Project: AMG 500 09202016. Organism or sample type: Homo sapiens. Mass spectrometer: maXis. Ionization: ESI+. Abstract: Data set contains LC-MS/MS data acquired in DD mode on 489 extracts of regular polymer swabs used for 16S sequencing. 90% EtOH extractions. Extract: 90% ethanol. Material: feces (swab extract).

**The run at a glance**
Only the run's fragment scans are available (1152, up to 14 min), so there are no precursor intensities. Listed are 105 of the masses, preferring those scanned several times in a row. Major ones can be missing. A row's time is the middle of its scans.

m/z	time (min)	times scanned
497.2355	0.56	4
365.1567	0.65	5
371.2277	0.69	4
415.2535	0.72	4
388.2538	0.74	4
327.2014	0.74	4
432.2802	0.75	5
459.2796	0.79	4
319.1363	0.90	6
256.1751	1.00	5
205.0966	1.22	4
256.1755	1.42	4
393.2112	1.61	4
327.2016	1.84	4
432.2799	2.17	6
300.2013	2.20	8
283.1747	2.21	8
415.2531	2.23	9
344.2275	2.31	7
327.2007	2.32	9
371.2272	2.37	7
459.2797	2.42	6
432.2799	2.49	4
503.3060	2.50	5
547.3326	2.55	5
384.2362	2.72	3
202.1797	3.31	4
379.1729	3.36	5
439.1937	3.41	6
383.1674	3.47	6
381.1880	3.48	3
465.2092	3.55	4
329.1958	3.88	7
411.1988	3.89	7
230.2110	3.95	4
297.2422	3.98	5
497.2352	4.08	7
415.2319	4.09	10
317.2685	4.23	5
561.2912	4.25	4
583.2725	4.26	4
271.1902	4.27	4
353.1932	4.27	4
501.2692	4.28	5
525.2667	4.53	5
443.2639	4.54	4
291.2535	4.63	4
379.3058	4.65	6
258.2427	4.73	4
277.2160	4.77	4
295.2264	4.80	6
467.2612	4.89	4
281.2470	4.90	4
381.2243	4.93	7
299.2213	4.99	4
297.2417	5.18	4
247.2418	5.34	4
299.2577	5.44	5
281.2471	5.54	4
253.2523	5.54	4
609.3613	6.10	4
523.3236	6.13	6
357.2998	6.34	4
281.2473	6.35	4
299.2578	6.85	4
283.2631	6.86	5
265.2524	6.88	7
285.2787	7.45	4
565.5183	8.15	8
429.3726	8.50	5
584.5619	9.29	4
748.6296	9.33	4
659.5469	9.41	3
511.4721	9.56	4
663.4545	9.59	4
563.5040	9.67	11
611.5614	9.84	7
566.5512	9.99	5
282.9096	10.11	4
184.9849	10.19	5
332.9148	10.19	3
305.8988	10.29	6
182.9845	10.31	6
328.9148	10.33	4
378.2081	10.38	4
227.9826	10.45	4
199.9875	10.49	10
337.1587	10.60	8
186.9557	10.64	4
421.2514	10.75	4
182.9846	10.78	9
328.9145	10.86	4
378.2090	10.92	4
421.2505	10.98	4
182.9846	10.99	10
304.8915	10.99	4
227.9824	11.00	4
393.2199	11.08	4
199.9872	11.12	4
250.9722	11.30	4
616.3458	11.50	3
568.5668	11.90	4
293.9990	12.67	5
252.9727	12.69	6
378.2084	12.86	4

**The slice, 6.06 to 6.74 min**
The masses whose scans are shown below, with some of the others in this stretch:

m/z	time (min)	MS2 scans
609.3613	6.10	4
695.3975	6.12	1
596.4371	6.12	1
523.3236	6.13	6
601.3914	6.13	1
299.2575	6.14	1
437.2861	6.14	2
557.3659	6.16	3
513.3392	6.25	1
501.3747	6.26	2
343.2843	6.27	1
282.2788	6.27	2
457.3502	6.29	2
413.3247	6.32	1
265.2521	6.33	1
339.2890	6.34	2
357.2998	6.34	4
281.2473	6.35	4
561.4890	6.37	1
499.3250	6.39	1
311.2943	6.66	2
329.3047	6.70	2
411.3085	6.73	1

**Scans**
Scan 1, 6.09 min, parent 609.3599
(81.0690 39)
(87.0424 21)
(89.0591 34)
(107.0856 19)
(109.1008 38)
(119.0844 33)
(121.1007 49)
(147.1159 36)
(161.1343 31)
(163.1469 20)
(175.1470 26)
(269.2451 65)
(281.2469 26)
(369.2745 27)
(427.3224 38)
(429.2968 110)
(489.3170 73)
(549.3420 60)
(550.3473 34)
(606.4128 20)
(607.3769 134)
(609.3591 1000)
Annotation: Small ions: 163.1469 C12H19+, 147.1159 C11H15+, 121.1007 C9H13+, 119.0844 C9H11+, 109.1008 C8H13+, 89.0591 C4H9O2+, 81.0690 C6H9+. Possible markers: 89.0591 (polyethylene glycol unit). No formula scored well. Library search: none.

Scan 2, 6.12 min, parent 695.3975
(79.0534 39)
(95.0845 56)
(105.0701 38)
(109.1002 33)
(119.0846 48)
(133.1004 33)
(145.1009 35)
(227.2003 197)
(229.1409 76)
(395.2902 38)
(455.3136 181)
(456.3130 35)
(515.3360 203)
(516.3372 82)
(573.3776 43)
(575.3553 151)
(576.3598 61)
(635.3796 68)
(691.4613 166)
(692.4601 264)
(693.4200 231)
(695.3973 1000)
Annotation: Small ions: 145.1009 C11H13+, 133.1004 C10H13+, 119.0846 C9H11+, 109.1002 C8H13+, 95.0845 C7H11+, 79.0534 C6H7+. No formula scored well. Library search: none.

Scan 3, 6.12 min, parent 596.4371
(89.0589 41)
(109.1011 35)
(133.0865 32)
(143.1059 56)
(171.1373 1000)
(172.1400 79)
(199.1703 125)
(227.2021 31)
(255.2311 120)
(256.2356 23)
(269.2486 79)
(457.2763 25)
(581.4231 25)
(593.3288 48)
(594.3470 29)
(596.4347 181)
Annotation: C30H62NO10+; most likely C30H58O10 as [M+NH4]+. No structure assigned.
Candidates for C30H58O10 [M+NH4]+, with the chance of each:
  CCCCCCCC(=O)OCCOCCOCCOCCOCCOCCOCCOC(=O)CCCCCCC: 0.52
  CCCCCCCCCC(=O)OCCOCCOCCOCCOCCOCCOCCOC(=O)CCCCC: 0.22
  CCCCCCCC(=O)OCCOCCOCCOCCOCCOCCOCCOC(=O)C(CC)CCCC: 0.04
  none of these: 0.22
Peak formulas, by exact mass:
  89.0589 C4H9O2+
  143.1059 C8H15O2+
  171.1373 C10H19O2+
  255.2311 C16H31O2+
  596.4347 precursor

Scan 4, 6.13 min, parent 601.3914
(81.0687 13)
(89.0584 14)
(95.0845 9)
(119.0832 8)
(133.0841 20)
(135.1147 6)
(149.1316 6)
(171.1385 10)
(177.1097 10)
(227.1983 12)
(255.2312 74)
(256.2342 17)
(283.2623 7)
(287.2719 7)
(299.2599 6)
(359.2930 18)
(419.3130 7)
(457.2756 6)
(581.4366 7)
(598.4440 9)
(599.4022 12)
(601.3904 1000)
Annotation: Appears at about the same time as scan 3, and together they fit one molecule, C30H58O10, as [M+NH4]+ there and [M+Na]+ here. So this ion is probably C30H58NaO10+.
Peak formulas, by exact mass:
  81.0687 C6H9+
  89.0584 C4H9O2+
  95.0845 C7H11+
  133.0841 C6H13O3+
  149.1316 C11H17+
  227.1983 C14H27O2+
  255.2312 C16H31O2+
  283.2623 C18H35O2+
  287.2719 C21H35+
  457.2756 C22H42NaO8+ (C8H16O2 lost)
  601.3904 precursor

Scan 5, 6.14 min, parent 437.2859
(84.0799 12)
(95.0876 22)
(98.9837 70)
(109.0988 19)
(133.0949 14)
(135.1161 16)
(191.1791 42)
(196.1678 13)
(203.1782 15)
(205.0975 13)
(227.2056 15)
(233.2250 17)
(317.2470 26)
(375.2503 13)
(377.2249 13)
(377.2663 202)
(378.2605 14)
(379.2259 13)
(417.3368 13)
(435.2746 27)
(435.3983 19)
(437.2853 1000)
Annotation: Best ion formula, uncertain: C23H42NaO6+. A better scan would help confirm this.
Peak formulas, by exact mass:
  135.1161 C10H15+
  191.1791 C14H23+
  203.1782 C15H23+
  233.2250 C17H29+
  377.2663 C23H37O4+
  437.2853 precursor

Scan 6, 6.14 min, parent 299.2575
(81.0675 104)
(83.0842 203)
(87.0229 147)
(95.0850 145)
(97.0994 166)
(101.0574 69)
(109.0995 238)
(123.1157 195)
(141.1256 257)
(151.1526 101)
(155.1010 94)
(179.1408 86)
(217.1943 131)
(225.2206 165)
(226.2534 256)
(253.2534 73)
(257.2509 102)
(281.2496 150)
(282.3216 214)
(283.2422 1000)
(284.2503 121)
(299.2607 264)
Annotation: The ion is C18H35O3+. Some main peaks are unassigned, so the spectrum may be mixed.

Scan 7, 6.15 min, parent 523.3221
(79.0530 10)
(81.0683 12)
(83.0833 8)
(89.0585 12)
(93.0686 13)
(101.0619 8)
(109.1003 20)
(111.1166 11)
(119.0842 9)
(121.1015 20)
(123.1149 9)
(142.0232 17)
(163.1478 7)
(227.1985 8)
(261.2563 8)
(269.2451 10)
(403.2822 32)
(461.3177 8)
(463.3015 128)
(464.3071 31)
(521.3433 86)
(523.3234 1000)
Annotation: Best ion formula, uncertain: C27H48NaO8+. A better scan would help confirm this.
Candidates for C27H48O8 [M+Na]+, with the chance of each:
  2,3-diacetyloxypropyl 12-acetyloxyoctadecanoate, CCCCCCC(CCCCCCCCCCC(=O)OCC(COC(C)=O)OC(C)=O)OC(C)=O: 0.28
  CCCCCCCC(CCCCCCCCCC(=O)OCC(COC(C)=O)OC(C)=O)OC(C)=O: 0.03
  none of these: 0.69
Peak formulas, by exact mass:
  79.0530 C6H7+
  93.0686 C7H9+
  109.1003 C8H13+
  111.1166 C8H15+
  119.0842 C9H11+
  163.1478 C12H19+
  227.1985 C14H27O2+
  261.2563 C19H33+
  269.2451 C17H33O2+
  403.2822 C25H39O4+
  523.3234 precursor

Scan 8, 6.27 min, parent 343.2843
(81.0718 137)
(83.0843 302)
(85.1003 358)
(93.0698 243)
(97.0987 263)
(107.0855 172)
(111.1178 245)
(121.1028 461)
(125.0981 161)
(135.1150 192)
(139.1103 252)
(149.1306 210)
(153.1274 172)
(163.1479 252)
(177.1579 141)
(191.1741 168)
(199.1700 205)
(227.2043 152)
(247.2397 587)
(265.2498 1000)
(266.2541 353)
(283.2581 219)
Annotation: The ion is C20H39O4+.

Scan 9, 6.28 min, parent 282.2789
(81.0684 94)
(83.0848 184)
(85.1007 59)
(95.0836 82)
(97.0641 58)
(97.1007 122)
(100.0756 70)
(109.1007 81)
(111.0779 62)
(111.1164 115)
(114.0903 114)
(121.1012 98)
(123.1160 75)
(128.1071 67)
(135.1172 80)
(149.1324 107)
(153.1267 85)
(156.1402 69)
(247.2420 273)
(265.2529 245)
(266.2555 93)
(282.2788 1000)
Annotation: The ion is C18H36NO+. Likely class: Fatty Acyls.
Peak formulas, by exact mass:
  81.0684 C6H9+
  83.0848 C6H11+ (C12H25NO lost)
  85.1007 C6H13+ (C12H23NO lost)
  97.0641 C6H9O+ (C12H27N lost)
  97.1007 C7H13+ (C11H23NO lost)
  100.0756 C5H10NO+ (C13H26 lost)
  109.1007 C8H13+ (C10H23NO lost)
  111.1164 C8H15+ (C10H21NO lost)
  114.0903 C6H12NO+ (C12H24 lost)
  121.1012 C9H13+
  123.1160 C9H15+ (C9H21NO lost)
  128.1071 C7H14NO+ (C11H22 lost)
  149.1324 C11H17+
  153.1267 C10H17O+ (C8H19N lost)
  282.2788 precursor

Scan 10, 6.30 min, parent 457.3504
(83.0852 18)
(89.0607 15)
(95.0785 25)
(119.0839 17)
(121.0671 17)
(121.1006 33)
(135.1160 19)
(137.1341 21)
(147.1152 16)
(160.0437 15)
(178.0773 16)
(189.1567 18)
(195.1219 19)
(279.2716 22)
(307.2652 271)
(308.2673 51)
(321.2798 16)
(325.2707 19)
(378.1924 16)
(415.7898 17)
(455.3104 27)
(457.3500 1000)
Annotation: Small ions: 147.1152 C11H15+, 135.1160 C10H15+, 121.1006 C9H13+, 83.0852 C6H11+. No formula scored well. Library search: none.

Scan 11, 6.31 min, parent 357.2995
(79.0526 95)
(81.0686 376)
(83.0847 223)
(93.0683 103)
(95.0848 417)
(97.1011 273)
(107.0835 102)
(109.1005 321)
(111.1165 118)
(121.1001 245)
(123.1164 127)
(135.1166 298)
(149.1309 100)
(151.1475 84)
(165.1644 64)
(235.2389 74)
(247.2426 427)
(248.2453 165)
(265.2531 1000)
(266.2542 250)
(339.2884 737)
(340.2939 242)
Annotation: The ion is C21H41O4+. Likely class: Glycerolipids.
Peak formulas, by exact mass:
  81.0686 C6H9+
  83.0847 C6H11+
  93.0683 C7H9+
  95.0848 C7H11+
  97.1011 C7H13+
  109.1005 C8H13+
  111.1165 C8H15+
  121.1001 C9H13+
  123.1164 C9H15+
  135.1166 C10H15+
  149.1309 C11H17+
  151.1475 C11H19+
  339.2884 C21H39O3+ (H2O lost)

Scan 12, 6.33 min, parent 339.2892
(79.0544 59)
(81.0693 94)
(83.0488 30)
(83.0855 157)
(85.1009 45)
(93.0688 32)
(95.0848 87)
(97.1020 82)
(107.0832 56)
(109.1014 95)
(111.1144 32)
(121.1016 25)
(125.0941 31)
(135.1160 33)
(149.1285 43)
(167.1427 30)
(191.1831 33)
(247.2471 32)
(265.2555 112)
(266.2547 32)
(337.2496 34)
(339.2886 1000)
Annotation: The ion is C21H39O3+.

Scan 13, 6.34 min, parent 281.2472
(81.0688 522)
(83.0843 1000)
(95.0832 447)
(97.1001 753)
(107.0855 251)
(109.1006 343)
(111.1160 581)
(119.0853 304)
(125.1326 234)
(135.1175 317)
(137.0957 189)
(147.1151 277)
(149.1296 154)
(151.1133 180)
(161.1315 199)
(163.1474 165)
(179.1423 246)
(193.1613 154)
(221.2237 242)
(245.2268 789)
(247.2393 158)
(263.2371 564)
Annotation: C18H33O2+; most likely C18H32O2 as [M+H]+. No structure assigned. Likely class: Fatty Acyls.
Peak formulas, by exact mass:
  81.0688 C6H9+
  83.0843 C6H11+ (C12H22O2 lost)
  97.1001 C7H13+ (C11H20O2 lost)
  107.0855 C8H11+ (C10H22O2 lost)
  109.1006 C8H13+ (C10H20O2 lost)
  111.1160 C8H15+ (C10H18O2 lost)
  119.0853 C9H11+
  125.1326 C9H17+ (C9H16O2 lost)
  137.0957 C9H13O+ (C9H20O lost)
  147.1151 C11H15+
  163.1474 C12H19+ (C6H14O2 lost)
  179.1423 C12H19O+ (C6H14O lost)

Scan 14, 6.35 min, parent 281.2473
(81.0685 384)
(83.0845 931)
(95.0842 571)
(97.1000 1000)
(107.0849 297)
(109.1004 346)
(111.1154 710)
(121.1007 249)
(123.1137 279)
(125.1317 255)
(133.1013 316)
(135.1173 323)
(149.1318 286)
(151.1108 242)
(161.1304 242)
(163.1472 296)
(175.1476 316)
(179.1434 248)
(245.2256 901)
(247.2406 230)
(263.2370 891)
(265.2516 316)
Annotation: C18H33O2+; most likely C18H32O2 as [M+H]+. No structure assigned. Likely class: Fatty Acyls.
Peak formulas, by exact mass:
  81.0685 C6H9+
  83.0845 C6H11+ (C12H22O2 lost)
  95.0842 C7H11+ (C11H22O2 lost)
  97.1000 C7H13+ (C11H20O2 lost)
  107.0849 C8H11+ (C10H22O2 lost)
  109.1004 C8H13+ (C10H20O2 lost)
  111.1154 C8H15+ (C10H18O2 lost)
  121.1007 C9H13+ (C9H20O2 lost)
  125.1317 C9H17+ (C9H16O2 lost)
  133.1013 C10H13+
  149.1318 C11H17+ (C7H16O2 lost)
  151.1108 C10H15O+ (C8H18O lost)
  163.1472 C12H19+ (C6H14O2 lost)
  245.2256 C18H29+ (2 H2O lost)

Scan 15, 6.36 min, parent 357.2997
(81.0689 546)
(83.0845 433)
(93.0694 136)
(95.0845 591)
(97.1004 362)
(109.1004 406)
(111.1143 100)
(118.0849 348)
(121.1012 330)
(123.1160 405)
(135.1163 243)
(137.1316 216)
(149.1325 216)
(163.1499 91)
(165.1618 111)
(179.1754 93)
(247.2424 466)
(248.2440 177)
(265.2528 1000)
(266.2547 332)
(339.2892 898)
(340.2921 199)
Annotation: The ion is C21H41O4+. Another ion of the same compound would help confirm this.
Peak formulas, by exact mass:
  81.0689 C6H9+
  83.0845 C6H11+
  93.0694 C7H9+
  95.0845 C7H11+
  97.1004 C7H13+
  109.1004 C8H13+
  121.1012 C9H13+
  123.1160 C9H15+
  135.1163 C10H15+
  137.1316 C10H17+
  149.1325 C11H17+
  165.1618 C12H21+ (C9H20O4 lost)

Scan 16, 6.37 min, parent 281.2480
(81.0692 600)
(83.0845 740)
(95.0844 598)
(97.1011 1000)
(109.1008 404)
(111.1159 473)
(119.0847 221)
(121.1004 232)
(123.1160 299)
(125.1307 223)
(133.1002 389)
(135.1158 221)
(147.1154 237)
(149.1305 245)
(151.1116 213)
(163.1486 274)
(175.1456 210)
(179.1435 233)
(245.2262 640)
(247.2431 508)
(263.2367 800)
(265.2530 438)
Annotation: C18H33O2+; most likely C18H32O2 as [M+H]+. No structure assigned. Likely class: Fatty Acyls.
Peak formulas, by exact mass:
  81.0692 C6H9+
  83.0845 C6H11+ (C12H22O2 lost)
  95.0844 C7H11+ (C11H22O2 lost)
  97.1011 C7H13+ (C11H20O2 lost)
  109.1008 C8H13+ (C10H20O2 lost)
  111.1159 C8H15+ (C10H18O2 lost)
  119.0847 C9H11+
  121.1004 C9H13+ (C9H20O2 lost)
  123.1160 C9H15+ (C9H18O2 lost)
  125.1307 C9H17+ (C9H16O2 lost)
  133.1002 C10H13+
  135.1158 C10H15+ (C8H18O2 lost)
  147.1154 C11H15+
  151.1116 C10H15O+ (C8H18O lost)

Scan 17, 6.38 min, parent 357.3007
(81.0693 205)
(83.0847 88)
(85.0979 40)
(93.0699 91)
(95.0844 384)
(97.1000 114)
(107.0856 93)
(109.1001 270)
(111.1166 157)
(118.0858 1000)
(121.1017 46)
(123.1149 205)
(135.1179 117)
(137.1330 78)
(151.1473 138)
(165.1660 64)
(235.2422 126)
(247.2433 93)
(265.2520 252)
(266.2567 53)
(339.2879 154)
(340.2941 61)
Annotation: The ion is C21H41O4+. Likely class: Glycerolipids.
Peak formulas, by exact mass:
  81.0693 C6H9+
  83.0847 C6H11+
  93.0699 C7H9+
  95.0844 C7H11+
  97.1000 C7H13+
  107.0856 C8H11+
  109.1001 C8H13+
  111.1166 C8H15+
  151.1473 C11H19+
  265.2520 C18H33O+ (C3H8O3 lost)
  339.2879 C21H39O3+ (H2O lost)

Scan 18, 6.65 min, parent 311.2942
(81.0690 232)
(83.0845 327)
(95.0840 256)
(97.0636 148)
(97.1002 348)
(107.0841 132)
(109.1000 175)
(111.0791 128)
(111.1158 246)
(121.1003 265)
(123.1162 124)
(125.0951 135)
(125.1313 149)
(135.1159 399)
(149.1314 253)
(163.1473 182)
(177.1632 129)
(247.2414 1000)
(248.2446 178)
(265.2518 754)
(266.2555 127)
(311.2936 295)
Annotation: [M+H]+ of FA 18:1 ethyl ester, C20H38O2; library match, given at the level the spectrum supports. Compound class: fatty acid ester.
Peak formulas, by exact mass:
  81.0690 C6H9+
  83.0845 C6H11+
  95.0840 C7H11+
  97.0636 C6H9O+
  97.1002 C7H13+
  107.0841 C8H11+
  109.1000 C8H13+
  111.0791 C7H11O+
  111.1158 C8H15+
  121.1003 C9H13+
  123.1162 C9H15+ (C11H24O2 lost)
  125.0951 C8H13O+ (C12H26O lost)
  125.1313 C9H17+ (C11H22O2 lost)
  135.1159 C10H15+
  149.1314 C11H17+
  163.1473 C12H19+
  247.2414 C18H31+
  265.2518 C18H33O+ (C2H6O lost)
  311.2936 precursor

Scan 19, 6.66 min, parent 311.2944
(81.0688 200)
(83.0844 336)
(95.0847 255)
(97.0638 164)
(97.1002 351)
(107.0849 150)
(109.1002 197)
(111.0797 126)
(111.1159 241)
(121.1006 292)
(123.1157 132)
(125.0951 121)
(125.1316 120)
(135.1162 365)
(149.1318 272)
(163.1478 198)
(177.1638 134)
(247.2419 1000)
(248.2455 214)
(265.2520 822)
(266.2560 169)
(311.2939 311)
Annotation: The ion is C20H39O2+. Likely class: Fatty Acyls.
Peak formulas, by exact mass:
  81.0688 C6H9+
  83.0844 C6H11+
  95.0847 C7H11+
  97.0638 C6H9O+
  97.1002 C7H13+
  107.0849 C8H11+
  109.1002 C8H13+
  111.0797 C7H11O+
  111.1159 C8H15+
  121.1006 C9H13+
  123.1157 C9H15+ (C11H24O2 lost)
  125.0951 C8H13O+ (C12H26O lost)
  125.1316 C9H17+ (C11H22O2 lost)
  135.1162 C10H15+
  149.1318 C11H17+
  163.1478 C12H19+
  265.2520 C18H33O+ (C2H6O lost)
  311.2939 precursor

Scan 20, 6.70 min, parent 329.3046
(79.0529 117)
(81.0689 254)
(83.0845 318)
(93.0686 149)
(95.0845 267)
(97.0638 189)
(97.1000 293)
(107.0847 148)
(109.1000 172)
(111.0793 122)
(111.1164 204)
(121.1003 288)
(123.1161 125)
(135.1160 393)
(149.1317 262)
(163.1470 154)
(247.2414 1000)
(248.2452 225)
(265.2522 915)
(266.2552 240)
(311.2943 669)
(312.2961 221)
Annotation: C20H41O3+; most likely C20H40O3 as [M+H]+. No structure assigned. Likely class: Fatty Acyls.
Candidates for C20H40O3 [M+H]+, with the chance of each:
  ethyl 12-hydroxyoctadecanoate, CCCCCCC(O)CCCCCCCCCCC(=O)OCC: 0.09
  ethyl 10-hydroxyoctadecanoate, CCCCCCCCC(O)CCCCCCCCC(=O)OCC: 0.07
  ethyl 9-hydroxyoctadecanoate, CCCCCCCCCC(O)CCCCCCCC(=O)OCC: 0.06
  none of these: 0.78
Peak formulas, by exact mass:
  79.0529 C6H7+
  81.0689 C6H9+
  83.0845 C6H11+
  93.0686 C7H9+
  95.0845 C7H11+
  97.0638 C6H9O+
  97.1000 C7H13+
  107.0847 C8H11+
  109.1000 C8H13+
  111.0793 C7H11O+
  111.1164 C8H15+
  121.1003 C9H13+
  123.1161 C9H15+
  135.1160 C10H15+
  149.1317 C11H17+
  163.1470 C12H19+
  247.2414 C18H31+

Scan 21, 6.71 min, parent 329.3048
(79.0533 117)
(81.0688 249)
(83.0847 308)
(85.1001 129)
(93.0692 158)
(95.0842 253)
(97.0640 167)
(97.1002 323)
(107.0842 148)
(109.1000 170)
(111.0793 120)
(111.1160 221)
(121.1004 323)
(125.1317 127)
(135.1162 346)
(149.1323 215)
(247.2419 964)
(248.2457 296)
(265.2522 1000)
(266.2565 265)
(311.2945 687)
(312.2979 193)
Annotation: C20H41O3+; most likely C20H40O3 as [M+H]+. No structure assigned. Likely class: Fatty Acyls.
Candidates for C20H40O3 [M+H]+, with the chance of each:
  ethyl 12-hydroxyoctadecanoate, CCCCCCC(O)CCCCCCCCCCC(=O)OCC: 0.09
  ethyl 10-hydroxyoctadecanoate, CCCCCCCCC(O)CCCCCCCCC(=O)OCC: 0.07
  ethyl 9-hydroxyoctadecanoate, CCCCCCCCCC(O)CCCCCCCC(=O)OCC: 0.06
  none of these: 0.78
Peak formulas, by exact mass:
  79.0533 C6H7+
  81.0688 C6H9+
  83.0847 C6H11+
  85.1001 C6H13+
  93.0692 C7H9+
  95.0842 C7H11+
  97.0640 C6H9O+
  97.1002 C7H13+
  107.0842 C8H11+
  109.1000 C8H13+
  111.0793 C7H11O+
  111.1160 C8H15+
  121.1004 C9H13+
  125.1317 C9H17+
  135.1162 C10H15+
  149.1323 C11H17+

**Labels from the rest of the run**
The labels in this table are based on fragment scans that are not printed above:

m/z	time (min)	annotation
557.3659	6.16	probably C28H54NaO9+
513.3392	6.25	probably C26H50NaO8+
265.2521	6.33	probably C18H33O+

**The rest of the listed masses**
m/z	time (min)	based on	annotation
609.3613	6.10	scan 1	unknown
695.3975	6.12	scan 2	unknown
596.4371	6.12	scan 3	probably C30H58O10 [M+NH4]+
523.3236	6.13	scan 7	tentatively C27H48NaO8+
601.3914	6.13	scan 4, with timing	probably [M+Na]+ of the molecule that gives 596.4371 (C30H58O10)
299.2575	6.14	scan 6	probably C18H35O3+ (the spectrum may be mixed)
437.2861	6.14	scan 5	tentatively C23H42NaO6+
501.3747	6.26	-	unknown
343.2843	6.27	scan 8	probably C20H39O4+
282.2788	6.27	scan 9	C18H36NO+
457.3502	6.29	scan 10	unknown
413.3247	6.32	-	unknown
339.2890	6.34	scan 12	probably C21H39O3+
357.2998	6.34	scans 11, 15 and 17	C21H41O4+
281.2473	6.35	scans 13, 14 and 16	probably C18H32O2 [M+H]+
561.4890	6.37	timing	probably [2M+H]+ of the molecule that gives 281.2473 (C18H32O2)
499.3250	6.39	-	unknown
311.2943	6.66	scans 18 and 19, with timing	putatively FA 18:1 ethyl ester, C20H38O2 [M+H]+, though it may just be [M+H-H2O]+ of the molecule that gives 329.3047 (C20H40O3)
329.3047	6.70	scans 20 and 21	probably C20H40O3 [M+H]+
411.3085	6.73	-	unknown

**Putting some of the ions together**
- At 6.12 min, 2 masses probably come from one molecule, C30H58O10: 596.4371 [M+NH4]+ and 601.3914 [M+Na]+.
- At 6.35 min, 2 masses probably come from one molecule, C18H32O2: 281.2473 [M+H]+ and 561.4890 [2M+H]+.